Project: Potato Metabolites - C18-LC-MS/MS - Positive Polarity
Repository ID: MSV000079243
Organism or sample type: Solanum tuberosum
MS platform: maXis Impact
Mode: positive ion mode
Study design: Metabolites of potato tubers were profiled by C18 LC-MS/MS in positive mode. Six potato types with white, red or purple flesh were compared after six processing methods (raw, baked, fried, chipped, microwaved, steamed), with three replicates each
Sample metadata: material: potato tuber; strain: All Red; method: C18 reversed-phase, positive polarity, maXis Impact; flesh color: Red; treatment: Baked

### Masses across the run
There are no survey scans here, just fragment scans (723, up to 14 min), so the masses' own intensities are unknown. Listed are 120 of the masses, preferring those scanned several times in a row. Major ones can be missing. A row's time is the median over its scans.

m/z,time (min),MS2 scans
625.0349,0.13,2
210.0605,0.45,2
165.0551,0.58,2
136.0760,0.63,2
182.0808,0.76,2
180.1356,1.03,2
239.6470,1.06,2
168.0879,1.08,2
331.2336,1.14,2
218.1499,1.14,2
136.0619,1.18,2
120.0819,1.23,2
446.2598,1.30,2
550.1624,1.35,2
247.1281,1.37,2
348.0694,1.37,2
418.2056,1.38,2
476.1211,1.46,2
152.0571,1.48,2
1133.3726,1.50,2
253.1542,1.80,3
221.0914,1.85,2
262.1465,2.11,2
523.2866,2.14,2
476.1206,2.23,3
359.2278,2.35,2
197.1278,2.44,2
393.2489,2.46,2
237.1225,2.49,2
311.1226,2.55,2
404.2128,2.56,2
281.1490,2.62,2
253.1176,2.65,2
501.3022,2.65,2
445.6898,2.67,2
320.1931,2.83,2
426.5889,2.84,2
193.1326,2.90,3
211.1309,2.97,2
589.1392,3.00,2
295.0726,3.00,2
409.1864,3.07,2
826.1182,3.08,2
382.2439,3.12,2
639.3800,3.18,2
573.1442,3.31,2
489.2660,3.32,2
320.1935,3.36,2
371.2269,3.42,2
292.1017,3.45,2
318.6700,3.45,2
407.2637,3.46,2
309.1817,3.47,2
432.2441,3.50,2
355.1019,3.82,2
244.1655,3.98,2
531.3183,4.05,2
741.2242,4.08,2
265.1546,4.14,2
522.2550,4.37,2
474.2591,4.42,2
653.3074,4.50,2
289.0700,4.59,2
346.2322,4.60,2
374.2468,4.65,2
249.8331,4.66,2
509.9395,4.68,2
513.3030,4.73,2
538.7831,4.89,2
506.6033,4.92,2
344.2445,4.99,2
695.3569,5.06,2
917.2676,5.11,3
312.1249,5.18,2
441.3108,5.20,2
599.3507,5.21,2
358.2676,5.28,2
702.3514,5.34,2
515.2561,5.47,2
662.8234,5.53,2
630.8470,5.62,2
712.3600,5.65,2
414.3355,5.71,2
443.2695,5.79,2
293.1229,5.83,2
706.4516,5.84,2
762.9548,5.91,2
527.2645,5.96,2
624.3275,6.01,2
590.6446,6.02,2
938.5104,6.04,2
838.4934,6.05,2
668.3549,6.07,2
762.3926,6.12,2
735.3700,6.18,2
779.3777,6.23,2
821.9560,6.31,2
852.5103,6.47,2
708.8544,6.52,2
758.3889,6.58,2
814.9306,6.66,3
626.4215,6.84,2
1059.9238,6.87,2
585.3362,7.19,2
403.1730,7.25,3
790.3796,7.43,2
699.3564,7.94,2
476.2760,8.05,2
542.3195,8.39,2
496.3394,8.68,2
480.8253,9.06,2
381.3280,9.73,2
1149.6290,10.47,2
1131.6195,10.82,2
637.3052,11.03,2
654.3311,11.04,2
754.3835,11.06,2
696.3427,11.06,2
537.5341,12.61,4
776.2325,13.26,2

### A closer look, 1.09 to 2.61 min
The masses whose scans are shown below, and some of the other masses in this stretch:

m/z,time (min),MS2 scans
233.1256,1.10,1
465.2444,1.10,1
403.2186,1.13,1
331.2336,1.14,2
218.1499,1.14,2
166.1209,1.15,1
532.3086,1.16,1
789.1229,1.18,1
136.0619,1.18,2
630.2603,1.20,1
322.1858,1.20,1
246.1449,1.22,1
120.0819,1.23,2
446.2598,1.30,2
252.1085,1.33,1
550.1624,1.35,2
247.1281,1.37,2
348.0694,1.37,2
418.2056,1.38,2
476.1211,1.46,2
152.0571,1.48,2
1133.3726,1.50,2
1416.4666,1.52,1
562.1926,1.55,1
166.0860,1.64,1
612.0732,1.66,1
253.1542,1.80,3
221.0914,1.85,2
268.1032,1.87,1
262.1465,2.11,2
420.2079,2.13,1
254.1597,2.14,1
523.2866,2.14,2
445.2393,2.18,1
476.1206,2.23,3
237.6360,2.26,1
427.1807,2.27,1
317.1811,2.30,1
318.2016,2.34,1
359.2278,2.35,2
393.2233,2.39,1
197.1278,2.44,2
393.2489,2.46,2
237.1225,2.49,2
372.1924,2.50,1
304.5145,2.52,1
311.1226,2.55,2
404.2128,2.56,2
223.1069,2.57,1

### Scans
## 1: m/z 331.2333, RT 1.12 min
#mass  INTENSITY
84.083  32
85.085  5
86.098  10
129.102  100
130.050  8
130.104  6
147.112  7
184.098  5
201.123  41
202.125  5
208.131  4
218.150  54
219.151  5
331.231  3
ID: [M+H]+ of C15H30N4O4; a weak lead is Lys-Leu-Ala, CC(C)CC(NC(=O)C(N)CCCCN)C(=O)NC(C)C(=O)O or something close to it. Confidence 0.51.
Peak assignments:
  331.231: C15H31N4O4+ (precursor)
  218.150: C9H20N3O3+
  201.123: C9H17N2O3+
  184.098: C9H14NO3+
  147.112: C6H15N2O2+
  130.050: C5H8NO3+

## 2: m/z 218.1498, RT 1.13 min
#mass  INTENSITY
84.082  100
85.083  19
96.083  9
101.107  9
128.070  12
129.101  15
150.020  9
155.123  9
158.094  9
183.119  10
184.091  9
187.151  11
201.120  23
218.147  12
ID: The ion is C9H20N3O3+. This scan alone may not settle the call. Some main peaks are unassigned, so the spectrum may be mixed.

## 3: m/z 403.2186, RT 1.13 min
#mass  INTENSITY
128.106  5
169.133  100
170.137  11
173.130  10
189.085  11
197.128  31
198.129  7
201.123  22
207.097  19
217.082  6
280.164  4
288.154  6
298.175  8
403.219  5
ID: C17H31N4O7+; most likely C17H30N4O7 as [M+H]+. No structure assigned. Confidence 0.98.
Possible structures for C17H30N4O7 [M+H]+ (probability):
  CC(C)C(NC(=O)C1CCCN1)C(=O)NC(C(=O)NC(CO)C(=O)O)C(C)O (in silico), p=19%
  other, p=81%
Peak assignments:
  403.219: C17H31N4O7+ (precursor)
  298.175: C14H24N3O4+
  288.154: C12H22N3O5+
  217.082: C8H13N2O5+
  207.097: C7H15N2O5+
  201.123: C9H17N2O3+
  197.128: C10H17N2O2+
  169.133: C9H17N2O+
  128.106: C7H14NO+

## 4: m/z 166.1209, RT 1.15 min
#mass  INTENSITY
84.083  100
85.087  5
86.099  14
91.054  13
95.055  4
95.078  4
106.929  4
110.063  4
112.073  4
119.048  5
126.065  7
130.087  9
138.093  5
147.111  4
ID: By mass alone: 91.054 C7H7+.

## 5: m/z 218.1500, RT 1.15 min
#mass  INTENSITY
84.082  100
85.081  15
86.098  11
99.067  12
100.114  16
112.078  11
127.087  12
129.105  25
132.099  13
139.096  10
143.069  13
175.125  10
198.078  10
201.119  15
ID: The ion is C9H20N3O3+. Confidence 0.94. Likely class: Carboxylic acids and derivatives.
Peak assignments:
  127.087: C6H11N2O+ loss of C3H9NO2
  86.098: C5H12N+
  84.082: C5H10N+

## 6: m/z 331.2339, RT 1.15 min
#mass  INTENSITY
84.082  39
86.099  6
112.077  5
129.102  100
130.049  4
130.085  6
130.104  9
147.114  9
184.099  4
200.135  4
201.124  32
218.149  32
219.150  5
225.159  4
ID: [M+H]+ of C15H30N4O4; a weak lead is Lys-Leu-Ala, CC(C)CC(NC(=O)C(N)CCCCN)C(=O)NC(C)C(=O)O or something close to it. Confidence 0.51.
Peak assignments:
  225.159: C12H21N2O2+
  218.149: C9H20N3O3+
  201.124: C9H17N2O3+
  147.114: C6H15N2O2+
  130.085: C6H12NO2+
  112.077: C6H10NO+
  84.082: C5H10N+

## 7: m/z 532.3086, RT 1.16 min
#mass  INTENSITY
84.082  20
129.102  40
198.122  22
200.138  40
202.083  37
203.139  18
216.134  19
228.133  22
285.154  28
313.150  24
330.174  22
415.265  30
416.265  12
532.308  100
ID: C22H42N7O8+; most likely C22H41N7O8 as [M+H]+. No structure assigned. Confidence 0.98. Likely class: Carboxylic acids and derivatives.
Peak assignments:
  532.308: C22H42N7O8+ (precursor)
  415.265: C18H35N6O5+
  330.174: C8H24N7O7+
  313.150: C13H21N4O5+
  216.134: C9H18N3O3+
  203.139: C9H19N2O3+
  198.122: C7H14N6O+•
  84.082: C5H10N+

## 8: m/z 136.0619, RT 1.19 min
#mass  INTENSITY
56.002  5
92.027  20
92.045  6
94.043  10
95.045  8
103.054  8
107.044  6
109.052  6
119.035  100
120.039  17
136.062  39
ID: The ion is C5H6N5+. This scan alone may not settle the call. Confidence 0.98.
Peak assignments:
  136.062: C5H6N5+ (precursor)
  119.035: C5H3N4+ loss of NH3

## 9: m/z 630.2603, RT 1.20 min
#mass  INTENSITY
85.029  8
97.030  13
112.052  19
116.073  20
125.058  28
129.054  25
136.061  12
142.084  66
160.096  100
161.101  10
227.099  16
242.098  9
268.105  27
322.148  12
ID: Best ion formula, uncertain: C25H44NO17+. Confidence 0.84.
Peak assignments:
  322.148: C13H24NO8+
  242.098: C18H12N+
  160.096: C7H14NO3+
  136.061: C4H10NO4+
  129.054: C6H9O3+
  85.029: C4H5O2+

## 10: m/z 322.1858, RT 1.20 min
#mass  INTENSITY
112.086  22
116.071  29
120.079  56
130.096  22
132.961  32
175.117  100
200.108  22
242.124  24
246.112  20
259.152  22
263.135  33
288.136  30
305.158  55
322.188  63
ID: Best ion formula, uncertain: C15H24N5O3+.

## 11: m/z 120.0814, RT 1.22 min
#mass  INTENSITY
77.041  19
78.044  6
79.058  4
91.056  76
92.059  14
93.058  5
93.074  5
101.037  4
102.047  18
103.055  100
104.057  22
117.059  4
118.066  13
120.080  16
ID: The ion is C8H10N+. This scan alone may not settle the call.

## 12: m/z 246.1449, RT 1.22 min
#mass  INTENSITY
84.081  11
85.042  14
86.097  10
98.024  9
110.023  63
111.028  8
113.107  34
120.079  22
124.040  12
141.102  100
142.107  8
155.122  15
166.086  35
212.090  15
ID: [M+H]+ of C10H19N3O4; a weak lead is Asn-Leu, CC(C)CC(NC(=O)C(N)CC(N)=O)C(=O)O or something close to it. Confidence 0.62.
Peak assignments:
  166.086: C9H12NO2+
  141.102: C7H13N2O+
  124.040: C6H6NO2+
  113.107: C6H13N2+
  110.023: C5H4NO2+
  98.024: C4H4NO2+
  86.097: C5H12N+
  84.081: C5H10N+

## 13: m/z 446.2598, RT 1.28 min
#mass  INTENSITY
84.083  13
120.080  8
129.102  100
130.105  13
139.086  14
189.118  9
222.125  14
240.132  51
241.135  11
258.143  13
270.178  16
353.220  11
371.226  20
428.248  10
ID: C19H36N5O7+; most likely C19H35N5O7 as [M+H]+. No structure assigned. Confidence 0.96.
Possible structures for C19H35N5O7 [M+H]+ (probability):
  CC(C)CC(NC(=O)C(CCCCN)NC(=O)C(N)CCC(=O)O)C(=O)NCC(=O)O (in silico), p=12%
  other, p=88%
Peak assignments:
  428.248: C19H34N5O6+ loss of H2O
  353.220: C17H29N4O4+ loss of C2H7NO3
  270.178: C8H24N5O5+
  258.143: C11H20N3O4+
  139.086: C7H11N2O+

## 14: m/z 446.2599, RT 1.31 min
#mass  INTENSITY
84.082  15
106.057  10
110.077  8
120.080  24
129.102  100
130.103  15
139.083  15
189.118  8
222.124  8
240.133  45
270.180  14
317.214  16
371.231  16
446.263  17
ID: C19H36N5O7+; most likely C19H35N5O7 as [M+H]+. No structure assigned. This scan alone may not settle the call. Confidence 0.92.
Possible structures for C19H35N5O7 [M+H]+ (probability):
  CC(C)CC(NC(=O)C(CCCCN)NC(=O)C(N)CCC(=O)O)C(=O)NCC(=O)O (in silico), p=10%
  other, p=90%
Peak assignments:
  446.263: C19H36N5O7+ (precursor)
  371.231: C17H31N4O5+ loss of C2H5NO2
  270.180: C13H24N3O3+
  240.133: C11H18N3O3+
  222.124: C11H16N3O2+

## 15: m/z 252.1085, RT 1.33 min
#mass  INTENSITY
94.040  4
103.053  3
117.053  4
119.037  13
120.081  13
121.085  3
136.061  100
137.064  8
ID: [M+H]+, C10H13N5O3, Nc1ncnc2c1ncn2C1CC(O)C(CO)O1, Deoxyadenosine [level 2] The isomer cordycepin (Nc1ncnc2c1ncn2C1OC(CO)CC1O) fits about as well.
Peak assignments:
  136.061: C5H6N5+
  119.037: C7H5NO+•
  94.040: C4H4N3+

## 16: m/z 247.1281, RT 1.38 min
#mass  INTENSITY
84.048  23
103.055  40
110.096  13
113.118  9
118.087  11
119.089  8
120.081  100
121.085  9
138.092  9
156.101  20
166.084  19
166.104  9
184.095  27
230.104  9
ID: Best ion formula, uncertain: C10H19N2O5+. This scan alone may not settle the call. Confidence 0.86.
Possible structures for C10H18N2O5 [M+H]+ (probability):
  2-amino-5-[[(1S)-1-carboxybutyl]amino]-5-oxopentanoic acid, CCCC(NC(=O)CCC(N)C(=O)O)C(=O)O, p=4%
  2,6-diamino-7-methyl-5-oxononanedioic acid, CC(CC(=O)O)C(N)C(=O)CCC(N)C(=O)O, p=4%
  gamma-glutamylvaline, CC(C)C(NC(=O)CCC(N)C(=O)O)C(=O)O, p=3%
  other, p=89%
Peak assignments:
  156.101: C8H14NO2+ loss of C2H5NO3
  138.092: C8H12NO+
  118.087: C5H12NO2+
  110.096: C7H12N+
  103.055: C8H7+

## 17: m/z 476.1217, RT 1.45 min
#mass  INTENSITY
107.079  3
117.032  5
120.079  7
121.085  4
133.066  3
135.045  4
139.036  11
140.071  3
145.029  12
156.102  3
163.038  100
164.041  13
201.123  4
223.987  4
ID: The ion is C19H26NO11S+. Confidence 0.97. Likely class: Carboxylic acids and derivatives.
Peak assignments:
  223.987: C5H6NO7S+
  163.038: C9H7O3+
  145.029: C9H5O2+

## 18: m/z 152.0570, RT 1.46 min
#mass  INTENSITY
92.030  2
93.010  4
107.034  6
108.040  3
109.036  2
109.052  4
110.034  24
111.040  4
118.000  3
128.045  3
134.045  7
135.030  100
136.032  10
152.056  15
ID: [M+H]+, C5H5N5O, Nc1nc(=O)c2[nH]cnc2[nH]1, guanine [level 2] The isomer Isoguanine (Nc1nc(=O)[nH]c2nc[nH]c12) fits about as well.
Peak assignments:
  152.056: C5H6N5O+ (precursor)
  135.030: C5H3N4O+ loss of NH3
  110.034: C4H4N3O+ loss of CH2N2
  109.052: C4H5N4+ loss of HNCO

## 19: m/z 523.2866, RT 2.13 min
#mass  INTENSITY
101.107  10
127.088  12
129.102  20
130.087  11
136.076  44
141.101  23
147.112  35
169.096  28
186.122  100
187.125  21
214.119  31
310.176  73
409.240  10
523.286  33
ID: C24H39N6O7+; most likely C24H38N6O7 as [M+H]+. No structure assigned. Confidence 0.94.
Possible structures for C24H38N6O7 [M+H]+ (probability):
  CC(C)C(NC(=O)C(N)CC(N)=O)C(=O)NC(Cc1ccc(O)cc1)C(=O)NC(CCCCN)C(=O)O (in silico), p=19%
  other, p=81%
Peak assignments:
  523.286: C24H39N6O7+ (precursor)
  409.240: C15H33N6O7+
  310.176: C15H24N3O4+
  214.119: C9H16N3O3+
  169.096: C6H11N5O+•
  147.112: C6H15N2O2+
  136.076: C8H10NO+
  130.087: C6H12NO2+
  101.107: C5H13N2+

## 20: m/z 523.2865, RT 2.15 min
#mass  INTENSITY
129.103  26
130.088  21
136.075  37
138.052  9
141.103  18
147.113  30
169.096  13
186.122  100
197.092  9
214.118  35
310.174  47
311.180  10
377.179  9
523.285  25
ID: C24H39N6O7+; most likely C24H38N6O7 as [M+H]+. No structure assigned. Confidence 0.94. Likely class: Polypeptides.
Possible structures for C24H38N6O7 [M+H]+ (probability):
  CC(C)C(NC(=O)C(N)CC(N)=O)C(=O)NC(Cc1ccc(O)cc1)C(=O)NC(CCCCN)C(=O)O (in silico), p=19%
  other, p=81%
Peak assignments:
  523.285: C24H39N6O7+ (precursor)
  377.179: C13H25N6O7+
  214.118: C9H16N3O3+
  197.092: C9H13N2O3+
  169.096: C8H13N2O2+
  147.113: C6H15N2O2+
  141.103: C7H13N2O+
  136.075: C8H10NO+

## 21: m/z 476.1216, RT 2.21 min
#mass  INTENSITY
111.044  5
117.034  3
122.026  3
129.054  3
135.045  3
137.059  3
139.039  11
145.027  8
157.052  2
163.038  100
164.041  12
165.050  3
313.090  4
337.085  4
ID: The ion is C19H26NO11S+. Confidence 0.97.
Peak assignments:
  313.090: C18H17O3S+
  163.038: C9H7O3+
  145.027: C9H5O2+
  139.039: C7H7O3+
  111.044: C6H7O2+

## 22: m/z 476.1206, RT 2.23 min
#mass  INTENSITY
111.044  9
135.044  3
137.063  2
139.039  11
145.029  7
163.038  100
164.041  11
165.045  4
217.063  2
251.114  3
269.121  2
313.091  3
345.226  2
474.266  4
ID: The ion is C19H26NO11S+. Confidence 0.97.
Peak assignments:
  163.038: C9H7O3+
  145.029: C9H5O2+
  139.039: C7H7O3+
  111.044: C6H7O2+

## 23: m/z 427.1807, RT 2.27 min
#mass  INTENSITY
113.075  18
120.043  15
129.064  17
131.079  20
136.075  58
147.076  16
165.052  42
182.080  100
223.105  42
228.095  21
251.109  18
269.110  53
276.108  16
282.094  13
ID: Best ion formula, uncertain: C18H27N4O8+. Confidence 0.69.
Possible structures for C18H26N4O8 [M+H]+ (probability):
  CC(NC(=O)C(N)CO)C(=O)NC(CO)C(=O)NC(Cc1ccc(O)cc1)C(=O)O (in silico), p=6%
  CC(N)C(=O)NC(CO)C(=O)NC(CO)C(=O)NC(Cc1ccc(O)cc1)C(=O)O (in silico), p=5%
  other, p=89%
Peak assignments:
  282.094: C8H16N3O8+
  276.108: C11H18NO7+
  269.110: C7H17N4O7+
  223.105: C6H15N4O5+
  182.080: C9H12NO3+
  165.052: C7H7N3O2+•
  147.076: C5H11N2O3+
  136.075: C8H10NO+

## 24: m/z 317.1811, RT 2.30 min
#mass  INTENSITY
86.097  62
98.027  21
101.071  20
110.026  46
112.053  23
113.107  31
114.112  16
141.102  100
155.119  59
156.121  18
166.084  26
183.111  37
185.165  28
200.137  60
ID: By mass alone: 113.107 C6H13N2+, 101.071 C4H9N2O+, 86.097 C5H12N+.

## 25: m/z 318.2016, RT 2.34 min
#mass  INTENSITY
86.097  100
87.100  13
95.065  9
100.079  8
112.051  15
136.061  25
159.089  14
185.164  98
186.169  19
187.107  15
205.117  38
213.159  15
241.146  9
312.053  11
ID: C14H28N3O5+; most likely C14H27N3O5 as [M+H]+. No structure assigned. Confidence 0.79.
Possible structures for C14H27N3O5 [M+H]+ (probability):
  Leu-Val-Ser, CC(C)CC(N)C(=O)NC(C(=O)NC(CO)C(=O)O)C(C)C, p=15%
  Ile-Val-Ser, CCC(C)C(N)C(=O)NC(C(=O)NC(CO)C(=O)O)C(C)C, p=12%
  Ile-Ser-Val, CCC(C)C(N)C(=O)NC(CO)C(=O)NC(C(=O)O)C(C)C, p=6%
  Val-Leu-Ser, CC(C)CC(NC(=O)C(N)C(C)C)C(=O)NC(CO)C(=O)O, p=6%
  other, p=61%
Peak assignments:
  213.159: C11H21N2O2+
  205.117: C8H17N2O4+
  187.107: C8H15N2O3+
  185.164: C10H21N2O+
  136.061: C4H10NO4+
  112.051: C4H6N3O+
  86.097: C5H12N+

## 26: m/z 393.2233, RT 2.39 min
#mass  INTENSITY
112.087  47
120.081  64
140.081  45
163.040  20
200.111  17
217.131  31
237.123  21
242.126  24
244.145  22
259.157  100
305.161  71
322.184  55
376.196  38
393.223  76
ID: Best ion formula, uncertain: C18H29N6O4+. Confidence 0.56.
Possible structures for C18H28N6O4 [M+H]+ (probability):
  CC(NC(=O)C(Cc1ccccc1)NC(=O)C(N)CCCN=C(N)N)C(=O)O, p=22%
  Phe-Arg-Ala, CC(NC(=O)C(CCCN=C(N)N)NC(=O)C(N)Cc1ccccc1)C(=O)O, p=7%
  other, p=71%
Peak assignments:
  393.223: C18H29N6O4+ (precursor)
  376.196: C18H26N5O4+ loss of NH3
  305.161: C15H21N4O3+ loss of C3H8N2O
  244.145: C14H18N3O+
  242.126: C9H16N5O3+
  237.123: C12H17N2O3+
  217.131: C8H17N4O3+
  163.040: C9H7O3+
  112.087: C5H10N3+

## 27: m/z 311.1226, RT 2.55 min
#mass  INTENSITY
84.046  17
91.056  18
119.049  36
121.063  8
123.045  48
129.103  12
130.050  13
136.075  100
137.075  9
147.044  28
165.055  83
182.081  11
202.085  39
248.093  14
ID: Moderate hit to Glutamyltyrosine, C(CC(N)C(=O)O)C(O)=NC(Cc1ccc(O)cc1)C(=O)O; C14H18N2O6 as [M+H]+. The formula is firmer than the structure.
Peak assignments:
  248.093: C13H14NO4+ loss of CH5NO2
  202.085: C12H12NO2+
  182.081: C9H12NO3+
  165.055: C9H9O3+
  147.044: C9H7O2+
  136.075: C8H10NO+
  130.050: C5H8NO3+
  123.045: C7H7O2+
  119.049: C8H7O+

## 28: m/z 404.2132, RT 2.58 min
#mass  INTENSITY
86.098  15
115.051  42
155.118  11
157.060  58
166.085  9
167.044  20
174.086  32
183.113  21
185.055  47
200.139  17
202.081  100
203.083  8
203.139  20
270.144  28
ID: C16H30N5O7+; most likely C16H29N5O7 as [M+H]+. No structure assigned. Confidence 0.99.
Possible structures for C16H29N5O7 [M+H]+ (probability):
  CC(C)CC(NC(=O)C(CC(N)=O)NC(=O)C(N)CO)C(=O)NC(C)C(=O)O (in silico), p=12%
  CCC(C)C(NC(=O)C(CC(N)=O)NC(=O)C(N)CO)C(=O)NC(C)C(=O)O (in silico), p=4%
  other, p=84%
Peak assignments:
  270.144: C12H20N3O4+
  203.139: C9H19N2O3+
  202.081: C7H12N3O4+
  200.139: C9H18N3O2+
  185.055: C7H9N2O4+
  183.113: C9H15N2O2+
  174.086: C6H12N3O3+
  157.060: C6H9N2O3+
  155.118: C8H15N2O+
  115.051: C4H7N2O2+

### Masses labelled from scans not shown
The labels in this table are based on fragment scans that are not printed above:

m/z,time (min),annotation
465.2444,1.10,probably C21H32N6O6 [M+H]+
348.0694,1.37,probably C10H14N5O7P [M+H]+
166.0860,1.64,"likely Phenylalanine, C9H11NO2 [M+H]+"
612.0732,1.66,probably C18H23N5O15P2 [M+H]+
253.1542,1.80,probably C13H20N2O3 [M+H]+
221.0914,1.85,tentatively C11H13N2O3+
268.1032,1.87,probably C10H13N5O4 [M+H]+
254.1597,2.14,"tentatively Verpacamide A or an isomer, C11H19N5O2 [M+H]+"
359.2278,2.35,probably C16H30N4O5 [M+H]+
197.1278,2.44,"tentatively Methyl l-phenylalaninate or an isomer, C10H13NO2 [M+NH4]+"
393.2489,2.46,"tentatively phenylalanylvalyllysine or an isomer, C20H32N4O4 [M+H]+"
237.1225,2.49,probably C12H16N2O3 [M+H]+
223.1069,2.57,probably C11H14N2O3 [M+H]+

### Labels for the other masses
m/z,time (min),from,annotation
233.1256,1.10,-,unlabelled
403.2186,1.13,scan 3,probably C17H30N4O7 [M+H]+
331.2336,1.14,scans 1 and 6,"tentatively Lys-Leu-Ala or an isomer, C15H30N4O4 [M+H]+"
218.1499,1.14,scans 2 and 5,probably C9H20N3O3+ (the spectrum may be mixed)
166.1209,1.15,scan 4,unlabelled
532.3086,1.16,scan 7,probably C22H41N7O8 [M+H]+
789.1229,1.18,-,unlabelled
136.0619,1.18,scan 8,probably C5H6N5+
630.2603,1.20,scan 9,tentatively C25H44NO17+
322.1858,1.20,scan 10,tentatively C15H24N5O3+
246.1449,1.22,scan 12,"tentatively Asn-Leu or an isomer, C10H19N3O4 [M+H]+"
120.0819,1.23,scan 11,probably C8H10N+
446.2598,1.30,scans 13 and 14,probably C19H35N5O7 [M+H]+
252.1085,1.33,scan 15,"putatively Deoxyadenosine or an isomer, C10H13N5O3 [M+H]+"
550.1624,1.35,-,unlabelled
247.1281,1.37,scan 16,tentatively C10H19N2O5+
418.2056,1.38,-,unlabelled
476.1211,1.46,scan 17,C19H26NO11S+
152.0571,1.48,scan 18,"putatively guanine or an isomer, C5H5N5O [M+H]+"
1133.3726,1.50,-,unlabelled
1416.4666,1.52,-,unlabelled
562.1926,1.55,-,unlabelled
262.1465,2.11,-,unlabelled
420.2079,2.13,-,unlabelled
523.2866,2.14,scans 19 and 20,probably C24H38N6O7 [M+H]+
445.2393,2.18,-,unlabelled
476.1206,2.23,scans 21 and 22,C19H26NO11S+
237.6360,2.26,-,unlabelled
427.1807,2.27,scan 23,tentatively C18H27N4O8+
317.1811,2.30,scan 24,unlabelled
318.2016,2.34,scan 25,probably C14H27N3O5 [M+H]+
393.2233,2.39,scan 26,tentatively C18H29N6O4+
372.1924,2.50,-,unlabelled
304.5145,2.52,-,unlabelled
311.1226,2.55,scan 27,"tentatively Glutamyltyrosine or an isomer, C14H18N2O6 [M+H]+"
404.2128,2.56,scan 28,probably C16H29N5O7 [M+H]+